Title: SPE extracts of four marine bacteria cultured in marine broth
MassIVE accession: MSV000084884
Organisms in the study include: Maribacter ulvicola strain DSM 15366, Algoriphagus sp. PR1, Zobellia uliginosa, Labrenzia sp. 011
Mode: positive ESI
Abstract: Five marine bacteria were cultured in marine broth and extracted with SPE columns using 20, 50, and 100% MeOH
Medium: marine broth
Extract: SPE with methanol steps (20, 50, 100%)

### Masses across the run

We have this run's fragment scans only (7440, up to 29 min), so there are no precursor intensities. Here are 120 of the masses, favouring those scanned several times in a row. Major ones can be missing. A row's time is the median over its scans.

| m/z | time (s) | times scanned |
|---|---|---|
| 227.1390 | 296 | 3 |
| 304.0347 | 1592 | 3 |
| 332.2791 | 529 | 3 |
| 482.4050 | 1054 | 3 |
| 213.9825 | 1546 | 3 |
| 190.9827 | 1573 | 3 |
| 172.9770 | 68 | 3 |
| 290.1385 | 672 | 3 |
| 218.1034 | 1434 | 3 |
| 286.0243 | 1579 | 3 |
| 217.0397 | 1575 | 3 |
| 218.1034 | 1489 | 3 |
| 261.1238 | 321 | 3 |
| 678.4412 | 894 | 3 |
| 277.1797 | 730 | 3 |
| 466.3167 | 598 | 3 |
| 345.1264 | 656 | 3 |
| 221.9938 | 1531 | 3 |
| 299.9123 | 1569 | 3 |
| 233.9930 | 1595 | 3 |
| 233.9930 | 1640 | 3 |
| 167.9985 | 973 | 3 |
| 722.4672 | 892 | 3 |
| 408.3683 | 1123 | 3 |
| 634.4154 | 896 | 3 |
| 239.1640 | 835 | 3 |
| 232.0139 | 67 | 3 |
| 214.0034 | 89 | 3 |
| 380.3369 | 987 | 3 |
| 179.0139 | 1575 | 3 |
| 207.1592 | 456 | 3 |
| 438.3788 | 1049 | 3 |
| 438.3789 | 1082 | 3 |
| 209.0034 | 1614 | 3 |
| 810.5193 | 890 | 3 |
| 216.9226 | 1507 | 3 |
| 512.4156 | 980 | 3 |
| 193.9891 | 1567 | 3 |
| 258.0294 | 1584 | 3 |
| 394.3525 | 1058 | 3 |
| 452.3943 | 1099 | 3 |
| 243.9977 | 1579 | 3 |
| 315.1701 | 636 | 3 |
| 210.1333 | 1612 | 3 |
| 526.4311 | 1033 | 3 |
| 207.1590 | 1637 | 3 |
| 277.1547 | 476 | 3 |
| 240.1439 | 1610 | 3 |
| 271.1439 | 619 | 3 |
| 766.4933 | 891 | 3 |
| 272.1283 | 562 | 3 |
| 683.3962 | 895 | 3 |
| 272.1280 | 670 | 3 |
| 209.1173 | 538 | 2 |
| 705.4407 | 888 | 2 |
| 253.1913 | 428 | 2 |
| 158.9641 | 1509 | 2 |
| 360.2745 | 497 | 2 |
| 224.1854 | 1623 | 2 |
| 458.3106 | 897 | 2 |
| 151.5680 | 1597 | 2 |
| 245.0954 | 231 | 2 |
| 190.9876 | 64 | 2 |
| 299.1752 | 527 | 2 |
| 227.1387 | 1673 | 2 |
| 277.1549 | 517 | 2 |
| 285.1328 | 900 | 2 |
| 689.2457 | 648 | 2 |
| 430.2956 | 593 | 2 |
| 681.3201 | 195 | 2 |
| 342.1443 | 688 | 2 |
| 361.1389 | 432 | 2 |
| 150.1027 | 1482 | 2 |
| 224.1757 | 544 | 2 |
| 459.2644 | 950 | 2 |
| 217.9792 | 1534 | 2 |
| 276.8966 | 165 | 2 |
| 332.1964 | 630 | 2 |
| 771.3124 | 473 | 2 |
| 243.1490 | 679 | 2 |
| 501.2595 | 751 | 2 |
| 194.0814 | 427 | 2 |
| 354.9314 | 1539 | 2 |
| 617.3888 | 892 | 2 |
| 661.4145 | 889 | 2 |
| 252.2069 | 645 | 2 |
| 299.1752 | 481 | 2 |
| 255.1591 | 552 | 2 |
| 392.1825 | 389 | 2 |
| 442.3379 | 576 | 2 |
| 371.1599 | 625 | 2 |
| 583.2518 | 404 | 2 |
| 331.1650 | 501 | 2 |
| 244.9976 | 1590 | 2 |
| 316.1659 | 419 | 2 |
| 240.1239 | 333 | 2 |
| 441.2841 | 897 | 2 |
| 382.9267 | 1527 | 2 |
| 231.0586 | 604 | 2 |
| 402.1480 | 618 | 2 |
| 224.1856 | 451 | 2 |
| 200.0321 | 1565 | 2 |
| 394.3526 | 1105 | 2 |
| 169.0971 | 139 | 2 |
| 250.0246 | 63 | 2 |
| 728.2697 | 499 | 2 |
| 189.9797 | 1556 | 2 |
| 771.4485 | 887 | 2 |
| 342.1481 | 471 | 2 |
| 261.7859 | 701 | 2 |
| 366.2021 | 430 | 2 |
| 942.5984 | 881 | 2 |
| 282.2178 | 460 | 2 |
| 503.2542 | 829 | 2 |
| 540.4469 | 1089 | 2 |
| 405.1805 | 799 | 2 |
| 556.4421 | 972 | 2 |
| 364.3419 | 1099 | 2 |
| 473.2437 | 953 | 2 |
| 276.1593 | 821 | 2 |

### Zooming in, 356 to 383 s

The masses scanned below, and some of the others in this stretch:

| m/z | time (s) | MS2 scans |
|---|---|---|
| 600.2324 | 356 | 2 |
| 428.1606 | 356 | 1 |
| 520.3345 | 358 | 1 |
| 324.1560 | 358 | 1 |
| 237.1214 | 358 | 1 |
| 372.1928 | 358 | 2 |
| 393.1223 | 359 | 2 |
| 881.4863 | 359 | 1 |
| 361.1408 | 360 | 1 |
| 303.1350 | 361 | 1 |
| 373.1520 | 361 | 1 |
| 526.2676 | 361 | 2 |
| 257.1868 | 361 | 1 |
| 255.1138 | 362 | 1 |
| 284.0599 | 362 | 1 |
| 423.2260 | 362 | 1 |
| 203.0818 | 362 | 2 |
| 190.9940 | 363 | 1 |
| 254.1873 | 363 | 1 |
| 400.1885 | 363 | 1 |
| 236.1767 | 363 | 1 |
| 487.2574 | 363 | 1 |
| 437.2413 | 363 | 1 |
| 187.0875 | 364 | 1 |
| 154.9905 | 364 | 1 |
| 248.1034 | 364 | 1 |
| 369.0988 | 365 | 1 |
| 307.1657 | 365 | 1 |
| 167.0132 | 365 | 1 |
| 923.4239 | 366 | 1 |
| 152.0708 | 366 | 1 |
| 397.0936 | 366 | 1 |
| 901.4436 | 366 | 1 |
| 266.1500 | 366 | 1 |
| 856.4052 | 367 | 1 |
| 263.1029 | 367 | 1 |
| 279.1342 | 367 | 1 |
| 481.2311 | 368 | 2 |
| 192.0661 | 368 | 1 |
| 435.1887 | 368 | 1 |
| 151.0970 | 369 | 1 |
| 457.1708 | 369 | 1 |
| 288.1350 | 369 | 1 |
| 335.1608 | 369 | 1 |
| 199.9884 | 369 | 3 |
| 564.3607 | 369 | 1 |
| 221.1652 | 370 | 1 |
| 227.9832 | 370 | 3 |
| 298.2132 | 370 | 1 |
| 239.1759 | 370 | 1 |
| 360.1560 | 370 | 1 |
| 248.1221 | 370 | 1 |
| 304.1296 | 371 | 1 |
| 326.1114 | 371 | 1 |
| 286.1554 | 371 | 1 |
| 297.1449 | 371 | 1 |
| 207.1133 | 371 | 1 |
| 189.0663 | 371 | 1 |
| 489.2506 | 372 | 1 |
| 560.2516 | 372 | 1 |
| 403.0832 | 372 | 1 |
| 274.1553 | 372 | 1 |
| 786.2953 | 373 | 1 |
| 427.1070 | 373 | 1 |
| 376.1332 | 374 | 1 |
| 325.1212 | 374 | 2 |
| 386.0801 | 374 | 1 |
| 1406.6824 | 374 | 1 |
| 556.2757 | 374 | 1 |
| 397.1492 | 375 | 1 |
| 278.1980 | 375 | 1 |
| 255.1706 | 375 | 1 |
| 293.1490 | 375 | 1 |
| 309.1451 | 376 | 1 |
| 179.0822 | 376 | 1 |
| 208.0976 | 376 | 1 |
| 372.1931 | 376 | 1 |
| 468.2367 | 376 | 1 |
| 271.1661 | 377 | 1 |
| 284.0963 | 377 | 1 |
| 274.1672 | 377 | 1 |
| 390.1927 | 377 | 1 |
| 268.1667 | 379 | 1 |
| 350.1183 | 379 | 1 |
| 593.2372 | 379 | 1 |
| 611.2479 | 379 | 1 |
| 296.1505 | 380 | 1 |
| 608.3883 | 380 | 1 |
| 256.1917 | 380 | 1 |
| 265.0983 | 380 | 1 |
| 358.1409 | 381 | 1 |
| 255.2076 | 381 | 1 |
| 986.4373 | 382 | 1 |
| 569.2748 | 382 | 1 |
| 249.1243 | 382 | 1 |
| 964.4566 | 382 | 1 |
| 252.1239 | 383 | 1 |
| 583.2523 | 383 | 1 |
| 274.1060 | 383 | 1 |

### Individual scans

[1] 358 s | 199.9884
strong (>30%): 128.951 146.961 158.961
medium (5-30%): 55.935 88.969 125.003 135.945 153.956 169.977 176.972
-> Likely inorganic or metal-containing ion.

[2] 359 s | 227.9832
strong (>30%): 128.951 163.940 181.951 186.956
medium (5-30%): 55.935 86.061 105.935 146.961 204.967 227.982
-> Likely inorganic or metal-containing ion.

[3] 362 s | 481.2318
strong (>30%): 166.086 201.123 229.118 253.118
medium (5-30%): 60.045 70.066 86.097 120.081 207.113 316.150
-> Likely formula C22H32N4O8 ([M+H]+, ion C22H33N4O8+).
Fragment ions: 316.150 = C13H22N3O6+; 253.118 = C12H17N2O4+; 229.118 = C10H17N2O4+; 207.113 = C11H15N2O2+; 201.123 = C9H17N2O3+; 166.086 = C9H12NO2+; 120.081 = C8H10N+; 86.097 = C5H12N+; 70.066 = C4H8N+; 60.045 = C2H6NO+
Ranked candidates for C22H32N4O8 [M+H]+: 0.08 CC(C)CC(NC(=O)C(N)CC(=O)O)C(=O)NC(CO)C(=O)NC(Cc1ccccc1)C(=O)O (in silico); 0.06 CCC(C)C(NC(=O)C(N)CC(=O)O)C(=O)NC(CO)C(=O)NC(Cc1ccccc1)C(=O)O (in silico); 0.86 none of these

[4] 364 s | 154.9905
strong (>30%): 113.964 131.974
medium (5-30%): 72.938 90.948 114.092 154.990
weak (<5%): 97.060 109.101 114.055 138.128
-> Likely inorganic or metal-containing ion.

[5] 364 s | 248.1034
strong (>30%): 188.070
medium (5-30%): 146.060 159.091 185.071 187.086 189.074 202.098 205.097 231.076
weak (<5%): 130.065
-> [M+H]+ of C12H13N3O3; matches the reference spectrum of NC(=O)NC(Cc1c[nH]c2ccccc12)C(=O)O.
Fragment ions: 231.076 = C12H11N2O3+ loss of NH3; 205.097 = C11H13N2O2+ loss of HNCO; 202.098 = C11H12N3O+ loss of CH2O2; 188.070 = C11H10NO2+ from *C(Cc1c[nH]c2ccccc12)C(=O)O; 187.086 = C11H11N2O+ loss of CH3NO2; 185.071 = C11H9N2O+ loss of CH5NO2; 159.091 = C10H11N2+ tryptophan immonium; 146.060 = C9H8NO+; 130.065 = C9H8N+ indolylmethyl (quinolinium)

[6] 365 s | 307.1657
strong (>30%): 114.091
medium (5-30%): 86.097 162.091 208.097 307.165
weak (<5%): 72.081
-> Likely formula C16H22N2O4 ([M+H]+, ion C16H23N2O4+). Likely class: Carboxylic acids and derivatives.
Fragment ions: 307.165 = C16H23N2O4+ (precursor); 208.097 = C11H14NO3+ loss of C5H9NO; 162.091 = C10H12NO+; 114.091 = C6H12NO+; 86.097 = C5H12N+; 72.081 = C4H10N+
Ranked candidates for C16H22N2O4 [M+H]+: 0.07 Acetyl-valyl-phenylalanine, CC(=O)NC(C(=O)NC(Cc1ccccc1)C(=O)O)C(C)C; 0.06 acetyl-phenylalanylvaline, CC(=O)NC(Cc1ccccc1)C(=O)NC(C(=O)O)C(C)C; 0.87 none of these

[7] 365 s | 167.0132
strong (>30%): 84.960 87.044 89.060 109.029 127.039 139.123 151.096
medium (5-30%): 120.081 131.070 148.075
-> Unknown.

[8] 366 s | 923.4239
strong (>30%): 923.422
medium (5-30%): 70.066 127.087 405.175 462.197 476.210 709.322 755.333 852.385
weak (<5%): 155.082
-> Low-mass fragments fit 127.087 C6H11N2O+, 70.066 C4H8N+. Possible markers: 70.066 (proline immonium).

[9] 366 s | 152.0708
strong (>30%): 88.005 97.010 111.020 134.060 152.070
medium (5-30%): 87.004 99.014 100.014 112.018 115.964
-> Best ion formula, uncertain: C8H10NO2+. Some main peaks are unassigned, so the spectrum may be mixed.

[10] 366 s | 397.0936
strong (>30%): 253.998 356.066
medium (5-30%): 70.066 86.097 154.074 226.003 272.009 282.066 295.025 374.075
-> Reads as iron adduct ion (FeC17H25O7+).

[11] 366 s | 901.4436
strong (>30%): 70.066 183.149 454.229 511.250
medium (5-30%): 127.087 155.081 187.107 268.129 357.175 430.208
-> Low-mass fragments fit 70.066 C4H8N+. Possible markers: 70.066 (proline immonium).

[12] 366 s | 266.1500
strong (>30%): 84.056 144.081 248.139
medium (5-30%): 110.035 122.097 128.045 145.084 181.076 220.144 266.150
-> Likely formula C13H19N3O3 ([M+H]+, ion C13H20N3O3+).
Fragment ions: 266.150 = C13H20N3O3+ (precursor); 248.139 = C13H18N3O2+ loss of H2O; 220.144 = C12H18N3O+ loss of CH2O2; 181.076 = C12H9N2+; 144.081 = C10H10N+; 128.045 = C4H6N3O2+; 122.097 = C8H12N+; 110.035 = C4H4N3O+; 84.056 = C3H6N3+

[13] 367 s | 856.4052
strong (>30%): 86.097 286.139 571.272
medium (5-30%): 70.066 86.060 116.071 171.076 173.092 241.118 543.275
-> Low-mass fragments fit 173.092 C7H13N2O3+, 171.076 C7H11N2O3+, 116.071 C5H10NO2+, 86.097 C5H12N+, 86.060 C4H8NO+, 70.066 C4H8N+. Possible markers: 86.097 (leucine or isoleucine immonium), 70.066 (proline immonium).

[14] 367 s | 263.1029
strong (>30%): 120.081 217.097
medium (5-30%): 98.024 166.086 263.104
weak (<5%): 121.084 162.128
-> Likely formula C13H14N2O4 ([M+H]+, ion C13H15N2O4+). Likely class: Carboxylic acids and derivatives.
Fragment ions: 263.104 = C13H15N2O4+ (precursor); 217.097 = C12H13N2O2+ loss of CH2O2; 166.086 = C9H12NO2+ loss of C4H3NO2; 120.081 = C8H10N+; 98.024 = C4H4NO2+
Ranked candidates for C13H14N2O4 [M+H]+: 0.16 NC(=O)C=CC(=O)NC(Cc1ccccc1)C(=O)O (in silico); 0.84 none of these

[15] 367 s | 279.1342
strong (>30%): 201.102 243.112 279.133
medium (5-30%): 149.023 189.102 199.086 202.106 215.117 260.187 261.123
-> Likely formula C14H18N2O4 ([M+H]+, ion C14H19N2O4+).
Fragment ions: 279.133 = C14H19N2O4+ (precursor); 261.123 = C14H17N2O3+ loss of H2O; 243.112 = C14H15N2O2+ loss of 2 H2O; 215.117 = C13H15N2O+ loss of CH2O2 + H2O; 201.102 = C12H13N2O+ loss of C2H6O3; 199.086 = C12H11N2O+; 189.102 = C11H13N2O+ loss of C3H6O3; 149.023 = C8H5O3+

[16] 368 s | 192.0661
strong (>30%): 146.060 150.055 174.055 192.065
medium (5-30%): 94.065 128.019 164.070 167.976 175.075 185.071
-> Best ion formula, uncertain: C10H10NO3+. The call may need more than this one scan.
Fragment ions: 192.065 = C10H10NO3+ (precursor); 174.055 = C10H8NO2+ loss of H2O; 164.070 = C9H10NO2+ loss of CO; 150.055 = C8H8NO2+ loss of C2H2O; 146.060 = C9H8NO+ loss of CH2O2; 94.065 = C6H8N+ loss of C4H2O3

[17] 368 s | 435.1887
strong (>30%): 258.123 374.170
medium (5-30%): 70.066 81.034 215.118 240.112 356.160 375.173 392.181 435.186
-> Low-mass fragments fit 81.034 C5H5O+, 70.066 C4H8N+. Possible markers: 70.066 (proline immonium).

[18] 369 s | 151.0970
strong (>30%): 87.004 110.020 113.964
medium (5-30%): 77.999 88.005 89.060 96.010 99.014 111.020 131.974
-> Best ion formula, uncertain: C6H15O4+. Some main peaks are unassigned, so the spectrum may be mixed.

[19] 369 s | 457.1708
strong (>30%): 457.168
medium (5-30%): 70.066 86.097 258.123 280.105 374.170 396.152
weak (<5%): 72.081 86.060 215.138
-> Low-mass fragments fit 86.097 C5H12N+, 86.060 C4H8NO+, 72.081 C4H10N+, 70.066 C4H8N+. Possible markers: 86.097 (leucine or isoleucine immonium), 70.066 (proline immonium).

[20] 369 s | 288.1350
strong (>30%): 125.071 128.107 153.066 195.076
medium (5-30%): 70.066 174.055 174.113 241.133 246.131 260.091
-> Ion formula C15H18N3O3+; adduct and structure open.
Fragment ions: 195.076 = C9H11N2O3+ loss of C6H7N; 174.055 = C10H8NO2+; 153.066 = C7H9N2O2+; 128.107 = C7H14NO+; 125.071 = C6H9N2O+; 70.066 = C4H8N+

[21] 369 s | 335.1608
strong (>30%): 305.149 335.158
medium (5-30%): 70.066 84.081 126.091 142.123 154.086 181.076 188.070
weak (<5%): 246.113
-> Mass differences fit CH2O to 305.149. Low-mass fragments fit 84.081 C5H10N+, 70.066 C4H8N+. Possible markers: 84.081 (lysine or pipecolate immonium), 70.066 (proline immonium). Formula candidates: C17H23N2O5+ 0.27.

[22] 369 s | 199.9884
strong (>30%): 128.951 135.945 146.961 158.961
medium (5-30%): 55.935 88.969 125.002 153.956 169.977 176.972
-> Likely inorganic or metal-containing ion.

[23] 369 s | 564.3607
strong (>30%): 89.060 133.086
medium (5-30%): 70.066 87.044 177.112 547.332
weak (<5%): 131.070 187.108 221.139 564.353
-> Ion formula C24H54NO13+; adduct and structure open. Likely class: Organooxygen compounds.
Fragment ions: 564.353 = C24H54NO13+ (precursor); 547.332 = C24H51O13+ loss of NH3; 221.139 = C10H21O5+; 177.112 = C8H17O4+; 133.086 = C6H13O3+; 131.070 = C6H11O3+; 89.060 = C4H9O2+; 87.044 = C4H7O2+

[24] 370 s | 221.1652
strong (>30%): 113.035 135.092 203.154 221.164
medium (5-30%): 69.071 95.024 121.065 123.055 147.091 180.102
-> Likely formula C13H20N2O ([M+H]+, ion C13H21N2O+).
Fragment ions: 221.164 = C13H21N2O+ (precursor); 203.154 = C13H19N2+ loss of H2O; 147.091 = C9H11N2+ loss of C4H10O; 135.092 = C8H11N2+ loss of C5H10O; 123.055 = C6H7N2O+ loss of C7H14; 121.065 = C8H9O+; 95.024 = C4H3N2O+; 69.071 = C5H9+

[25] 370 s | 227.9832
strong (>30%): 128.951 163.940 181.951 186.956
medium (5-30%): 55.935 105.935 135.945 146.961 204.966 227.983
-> Likely inorganic or metal-containing ion.

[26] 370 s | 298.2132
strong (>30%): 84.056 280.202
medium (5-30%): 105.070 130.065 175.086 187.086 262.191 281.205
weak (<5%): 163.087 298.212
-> Mass differences fit H2O to 280.202, 2 H2O to 262.191. Formula candidates: C15H28N3O3+ 0.86. Top candidate: [M+H]+ of C15H27N3O3. If C15H28N3O3+: assigned ions: 280.202 C15H26N3O2+, 262.191 C15H24N3O+, 163.087 C9H11N2O+, 130.065 C9H8N+, 105.070 C8H9+, 84.056 C3H6N3+.

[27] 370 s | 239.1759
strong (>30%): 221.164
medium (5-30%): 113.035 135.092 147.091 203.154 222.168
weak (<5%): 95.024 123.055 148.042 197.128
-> Best ion formula, uncertain: C13H23N2O2+.
Fragment ions: 221.164 = C13H21N2O+ loss of H2O; 203.154 = C13H19N2+ loss of 2 H2O; 135.092 = C8H11N2+; 113.035 = C4H5N2O2+; 95.024 = C4H3N2O+

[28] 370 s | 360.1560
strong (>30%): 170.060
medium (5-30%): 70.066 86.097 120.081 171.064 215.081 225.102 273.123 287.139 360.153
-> Formula candidates: C18H22N3O5+ 0.84. Top candidate: [M+H]+ of C18H21N3O5. If C18H22N3O5+: fragments: 287.139 C16H19N2O3+, 273.123 C15H17N2O3+, 225.102 C14H13N2O+, 215.081 C12H11N2O2+, 170.060 C11H8NO+, 120.081 C8H10N+, 86.097 C5H12N+, 70.066 C4H8N+.

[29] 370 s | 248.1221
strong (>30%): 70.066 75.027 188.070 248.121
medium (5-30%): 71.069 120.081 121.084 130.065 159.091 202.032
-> Low-mass fragments fit 159.091 C10H11N2+, 130.065 C9H8N+, 120.081 C8H10N+, 70.066 C4H8N+. Possible markers: 130.065 (indole methylene), 120.081 (phenylalanine immonium), 70.066 (proline immonium).

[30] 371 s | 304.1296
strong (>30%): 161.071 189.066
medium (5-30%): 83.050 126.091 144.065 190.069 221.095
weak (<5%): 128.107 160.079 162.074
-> Best ion formula, uncertain: C15H18N3O4+.
Fragment ions: 189.066 = C10H9N2O2+; 161.071 = C9H9N2O+; 144.065 = C6H10NO3+; 126.091 = C7H12NO+; 83.050 = C5H7O+

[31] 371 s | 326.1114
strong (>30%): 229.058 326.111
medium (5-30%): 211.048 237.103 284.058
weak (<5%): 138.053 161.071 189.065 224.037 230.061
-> Best ion formula, uncertain: C15H17N3NaO4+.
Fragment ions: 326.111 = C15H17N3NaO4+ (precursor); 237.103 = C15H13N2O+; 229.058 = C10H10N2NaO3+ loss of C5H7NO; 211.048 = C10H8N2NaO2+; 189.065 = C10H9N2O2+; 161.071 = C9H9N2O+

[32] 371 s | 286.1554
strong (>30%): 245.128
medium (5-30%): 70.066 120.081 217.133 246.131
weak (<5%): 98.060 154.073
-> Best ion formula, uncertain: C16H20N3O2+.
Fragment ions: 245.128 = C14H17N2O2+ loss of C2H3N; 217.133 = C13H17N2O+ loss of C3H3NO; 120.081 = C8H10N+; 70.066 = C4H8N+

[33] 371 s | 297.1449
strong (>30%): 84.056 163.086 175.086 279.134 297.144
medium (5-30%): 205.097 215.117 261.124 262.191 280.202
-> Likely formula C14H20N2O5 ([M+H]+, ion C14H21N2O5+). Likely class: Benzimidazoles.
Fragment ions: 297.144 = C14H21N2O5+ (precursor); 279.134 = C14H19N2O4+ loss of H2O; 261.124 = C14H17N2O3+ loss of 2 H2O; 215.117 = C13H15N2O+; 205.097 = C11H13N2O2+ loss of C3H8O3; 175.086 = C10H11N2O+; 163.086 = C9H11N2O+
Ranked candidates for C14H20N2O5 [M+H]+: 0.16 Cc1cc2[nH]c(=O)n(CC(O)C(O)C(O)CO)c2cc1C (in silico); 0.84 none of these

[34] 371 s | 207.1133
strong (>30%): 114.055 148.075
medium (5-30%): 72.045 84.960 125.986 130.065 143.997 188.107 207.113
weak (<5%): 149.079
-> Tentatively N-Acetylkynuramine, CC(=O)NCCC(=O)c1ccccc1N (C11H14N2O2, [M+H]+).
Fragment ions: 207.113 = C11H15N2O2+ (precursor); 148.075 = C9H10NO+ loss of C2H5NO; 130.065 = C9H8N+ loss of C2H7NO2; 114.055 = C5H8NO2+ loss of C6H7N; 72.045 = C3H6NO+
Ranked candidates for C11H14N2O2 [M+H]+: 0.64 N-Acetylkynuramine, CC(=O)NCCC(=O)c1ccccc1N; 0.36 none of these

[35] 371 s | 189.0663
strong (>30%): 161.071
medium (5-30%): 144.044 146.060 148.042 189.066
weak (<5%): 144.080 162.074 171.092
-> Likely formula C10H8N2O2 ([M+H]+, ion C10H9N2O2+).
Fragment ions: 189.066 = C10H9N2O2+ (precursor); 161.071 = C9H9N2O+ loss of CO; 146.060 = C9H8NO+ loss of HNCO; 144.044 = C9H6NO+ loss of CH3NO

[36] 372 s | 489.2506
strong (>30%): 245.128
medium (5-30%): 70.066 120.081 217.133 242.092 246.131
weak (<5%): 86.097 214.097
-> Ion formula C28H33N4O4+; adduct and structure open. Likely class: Carboxylic acids and derivatives.
Fragment ions: 245.128 = C14H17N2O2+; 242.092 = C13H12N3O2+; 217.133 = C13H17N2O+; 120.081 = C8H10N+; 86.097 = C5H12N+; 70.066 = C4H8N+

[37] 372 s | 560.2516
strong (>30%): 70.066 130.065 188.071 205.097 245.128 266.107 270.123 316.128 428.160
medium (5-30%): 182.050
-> Likely formula C30H33N5O6 ([M+H]+, ion C30H34N5O6+). Likely class: Carboxylic acids and derivatives.
Fragment ions: 428.160 = C25H22N3O4+; 316.128 = C16H18N3O4+; 270.123 = C15H16N3O2+; 245.128 = C14H17N2O2+; 205.097 = C11H13N2O2+; 188.071 = C11H10NO2+; 130.065 = C9H8N+; 70.066 = C4H8N+

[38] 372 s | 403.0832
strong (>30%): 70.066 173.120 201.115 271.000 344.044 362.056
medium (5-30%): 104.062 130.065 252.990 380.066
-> Low-mass fragments fit 130.065 C9H8N+, 70.066 C4H8N+. Possible markers: 130.065 (indole methylene), 70.066 (proline immonium).

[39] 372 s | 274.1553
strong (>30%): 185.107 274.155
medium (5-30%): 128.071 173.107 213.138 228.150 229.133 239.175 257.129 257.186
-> Likely formula C15H19N3O2 ([M+H]+, ion C15H20N3O2+).
Fragment ions: 274.155 = C15H20N3O2+ (precursor); 257.129 = C15H17N2O2+ loss of NH3; 229.133 = C14H17N2O+ loss of CH3NO; 228.150 = C14H18N3+ loss of CH2O2; 213.138 = C14H17N2+ loss of CH3NO2; 185.107 = C12H13N2+ loss of C3H7NO2; 173.107 = C11H13N2+; 128.071 = C6H10NO2+

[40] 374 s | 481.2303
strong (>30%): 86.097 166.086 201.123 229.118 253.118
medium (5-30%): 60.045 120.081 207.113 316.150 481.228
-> Likely formula C22H32N4O8 ([M+H]+, ion C22H33N4O8+).
Fragment ions: 481.228 = C22H33N4O8+ (precursor); 316.150 = C13H22N3O6+; 253.118 = C12H17N2O4+; 229.118 = C10H17N2O4+; 207.113 = C11H15N2O2+; 201.123 = C9H17N2O3+; 166.086 = C9H12NO2+; 120.081 = C8H10N+; 86.097 = C5H12N+; 60.045 = C2H6NO+
Ranked candidates for C22H32N4O8 [M+H]+: 0.08 CC(C)CC(NC(=O)C(N)CC(=O)O)C(=O)NC(CO)C(=O)NC(Cc1ccccc1)C(=O)O (in silico); 0.06 CCC(C)C(NC(=O)C(N)CC(=O)O)C(=O)NC(CO)C(=O)NC(Cc1ccccc1)C(=O)O (in silico); 0.86 none of these

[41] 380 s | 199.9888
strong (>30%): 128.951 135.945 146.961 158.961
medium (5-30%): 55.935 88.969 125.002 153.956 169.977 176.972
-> Likely inorganic or metal-containing ion.

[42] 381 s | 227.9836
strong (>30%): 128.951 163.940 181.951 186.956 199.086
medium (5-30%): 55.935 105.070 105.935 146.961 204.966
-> Likely inorganic or metal-containing ion.

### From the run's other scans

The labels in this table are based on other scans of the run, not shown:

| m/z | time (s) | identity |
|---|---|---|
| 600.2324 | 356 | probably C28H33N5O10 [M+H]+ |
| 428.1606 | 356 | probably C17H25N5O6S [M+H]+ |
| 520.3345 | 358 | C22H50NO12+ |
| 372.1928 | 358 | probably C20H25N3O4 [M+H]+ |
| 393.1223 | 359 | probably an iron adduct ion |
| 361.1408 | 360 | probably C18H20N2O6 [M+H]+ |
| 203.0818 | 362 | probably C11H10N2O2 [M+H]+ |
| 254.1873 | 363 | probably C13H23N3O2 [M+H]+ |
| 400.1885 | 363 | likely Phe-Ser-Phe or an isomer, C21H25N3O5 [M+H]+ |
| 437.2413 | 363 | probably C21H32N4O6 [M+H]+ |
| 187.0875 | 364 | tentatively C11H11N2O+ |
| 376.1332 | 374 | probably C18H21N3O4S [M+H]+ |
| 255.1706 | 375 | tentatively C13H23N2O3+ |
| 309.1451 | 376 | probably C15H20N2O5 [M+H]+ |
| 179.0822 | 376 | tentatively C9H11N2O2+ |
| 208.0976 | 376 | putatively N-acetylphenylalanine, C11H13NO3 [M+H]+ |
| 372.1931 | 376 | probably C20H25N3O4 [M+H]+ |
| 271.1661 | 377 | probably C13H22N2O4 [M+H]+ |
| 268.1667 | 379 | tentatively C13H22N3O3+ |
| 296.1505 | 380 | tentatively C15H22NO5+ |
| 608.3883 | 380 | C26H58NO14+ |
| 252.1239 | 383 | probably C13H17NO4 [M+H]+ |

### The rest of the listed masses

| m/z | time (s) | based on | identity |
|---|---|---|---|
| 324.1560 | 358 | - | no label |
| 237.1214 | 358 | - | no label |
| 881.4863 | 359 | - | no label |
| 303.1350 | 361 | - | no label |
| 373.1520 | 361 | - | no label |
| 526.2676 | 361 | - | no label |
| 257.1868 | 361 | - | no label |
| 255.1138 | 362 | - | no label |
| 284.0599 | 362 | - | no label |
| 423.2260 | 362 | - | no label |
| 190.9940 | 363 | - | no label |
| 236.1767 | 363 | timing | probably [M+H-H2O]+ of the molecule that gives 254.1873 (C13H23N3O2) |
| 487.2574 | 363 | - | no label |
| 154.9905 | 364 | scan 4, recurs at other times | probably an inorganic or metal-containing ion (perhaps background, or a peak's tail) |
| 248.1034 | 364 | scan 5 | putatively NC(=O)NC(Cc1c[nH]c2ccccc12)C(=O)O, C12H13N3O3 [M+H]+ |
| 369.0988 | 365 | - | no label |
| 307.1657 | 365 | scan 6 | probably C16H22N2O4 [M+H]+ |
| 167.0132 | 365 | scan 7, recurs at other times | no label (perhaps background, or a peak's tail) |
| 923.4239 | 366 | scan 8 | no label |
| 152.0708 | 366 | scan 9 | tentatively C8H10NO2+ (the spectrum may be mixed) |
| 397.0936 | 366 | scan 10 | probably an iron adduct ion |
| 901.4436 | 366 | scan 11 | no label |
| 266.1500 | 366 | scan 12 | probably C13H19N3O3 [M+H]+ |
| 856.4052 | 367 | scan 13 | no label |
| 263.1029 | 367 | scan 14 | probably C13H14N2O4 [M+H]+ |
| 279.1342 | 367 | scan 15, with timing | probably [M+H-H2O]+ of the molecule that gives 297.1449 (C14H20N2O5) |
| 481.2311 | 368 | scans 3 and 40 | probably C22H32N4O8 [M+H]+ |
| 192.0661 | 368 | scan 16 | tentatively C10H10NO3+ |
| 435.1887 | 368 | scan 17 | no label |
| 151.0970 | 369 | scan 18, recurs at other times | tentatively C6H15O4+ (the spectrum may be mixed) (perhaps background, or a peak's tail) |
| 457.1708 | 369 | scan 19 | no label |
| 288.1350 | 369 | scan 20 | C15H18N3O3+ |
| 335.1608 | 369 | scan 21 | no label |
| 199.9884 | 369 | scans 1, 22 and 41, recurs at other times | probably an inorganic or metal-containing ion (perhaps background, or a peak's tail) |
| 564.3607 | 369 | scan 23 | C24H54NO13+ |
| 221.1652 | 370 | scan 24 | probably C13H20N2O [M+H]+ |
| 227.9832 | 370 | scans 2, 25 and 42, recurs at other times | probably an inorganic or metal-containing ion (perhaps background, or a peak's tail) |
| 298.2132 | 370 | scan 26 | no label |
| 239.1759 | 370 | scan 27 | tentatively C13H23N2O2+ |
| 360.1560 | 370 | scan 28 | no label |
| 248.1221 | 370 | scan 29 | no label |
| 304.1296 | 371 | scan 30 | tentatively C15H18N3O4+ |
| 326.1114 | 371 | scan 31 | tentatively C15H17N3NaO4+ |
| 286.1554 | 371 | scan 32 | tentatively C16H20N3O2+ |
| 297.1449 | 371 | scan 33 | probably C14H20N2O5 [M+H]+ |
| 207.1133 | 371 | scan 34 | tentatively N-Acetylkynuramine, C11H14N2O2 [M+H]+ |
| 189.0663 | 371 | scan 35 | probably C10H8N2O2 [M+H]+ |
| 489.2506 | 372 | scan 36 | C28H33N4O4+ |
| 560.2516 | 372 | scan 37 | probably C30H33N5O6 [M+H]+ |
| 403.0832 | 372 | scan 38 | no label |
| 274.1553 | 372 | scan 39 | probably C15H19N3O2 [M+H]+ |
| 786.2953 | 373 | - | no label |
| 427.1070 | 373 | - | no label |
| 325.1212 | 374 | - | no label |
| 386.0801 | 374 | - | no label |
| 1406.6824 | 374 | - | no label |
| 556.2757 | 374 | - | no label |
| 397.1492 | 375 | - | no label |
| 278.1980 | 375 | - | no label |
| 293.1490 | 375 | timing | probably [M+Na]+ of the molecule that gives 271.1661 (C13H22N2O4) |
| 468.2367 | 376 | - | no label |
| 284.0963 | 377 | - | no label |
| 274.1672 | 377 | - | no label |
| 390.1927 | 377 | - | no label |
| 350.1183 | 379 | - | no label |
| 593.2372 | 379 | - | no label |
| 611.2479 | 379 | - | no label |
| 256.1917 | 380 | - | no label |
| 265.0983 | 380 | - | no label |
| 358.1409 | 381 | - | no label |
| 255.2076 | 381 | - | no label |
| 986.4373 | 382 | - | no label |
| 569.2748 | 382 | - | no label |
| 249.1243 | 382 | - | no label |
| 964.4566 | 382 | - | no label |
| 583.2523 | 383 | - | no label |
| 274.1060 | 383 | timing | probably [M+Na]+ of the molecule that gives 252.1239 (C13H17NO4) |

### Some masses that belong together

- At 363 s, 2 masses probably come from one molecule, C13H23N3O2: 254.1873 [M+H]+ and 236.1767 [M+H-H2O]+.
- At 371 s, 2 masses probably come from one molecule, C14H20N2O5: 297.1449 [M+H]+ and 279.1342 [M+H-H2O]+.
- At 377 s, 2 masses probably come from one molecule, C13H22N2O4: 271.1661 [M+H]+ and 293.1490 [M+Na]+.
- At 383 s, 2 masses probably come from one molecule, C13H17NO4: 252.1239 [M+H]+ and 274.1060 [M+Na]+.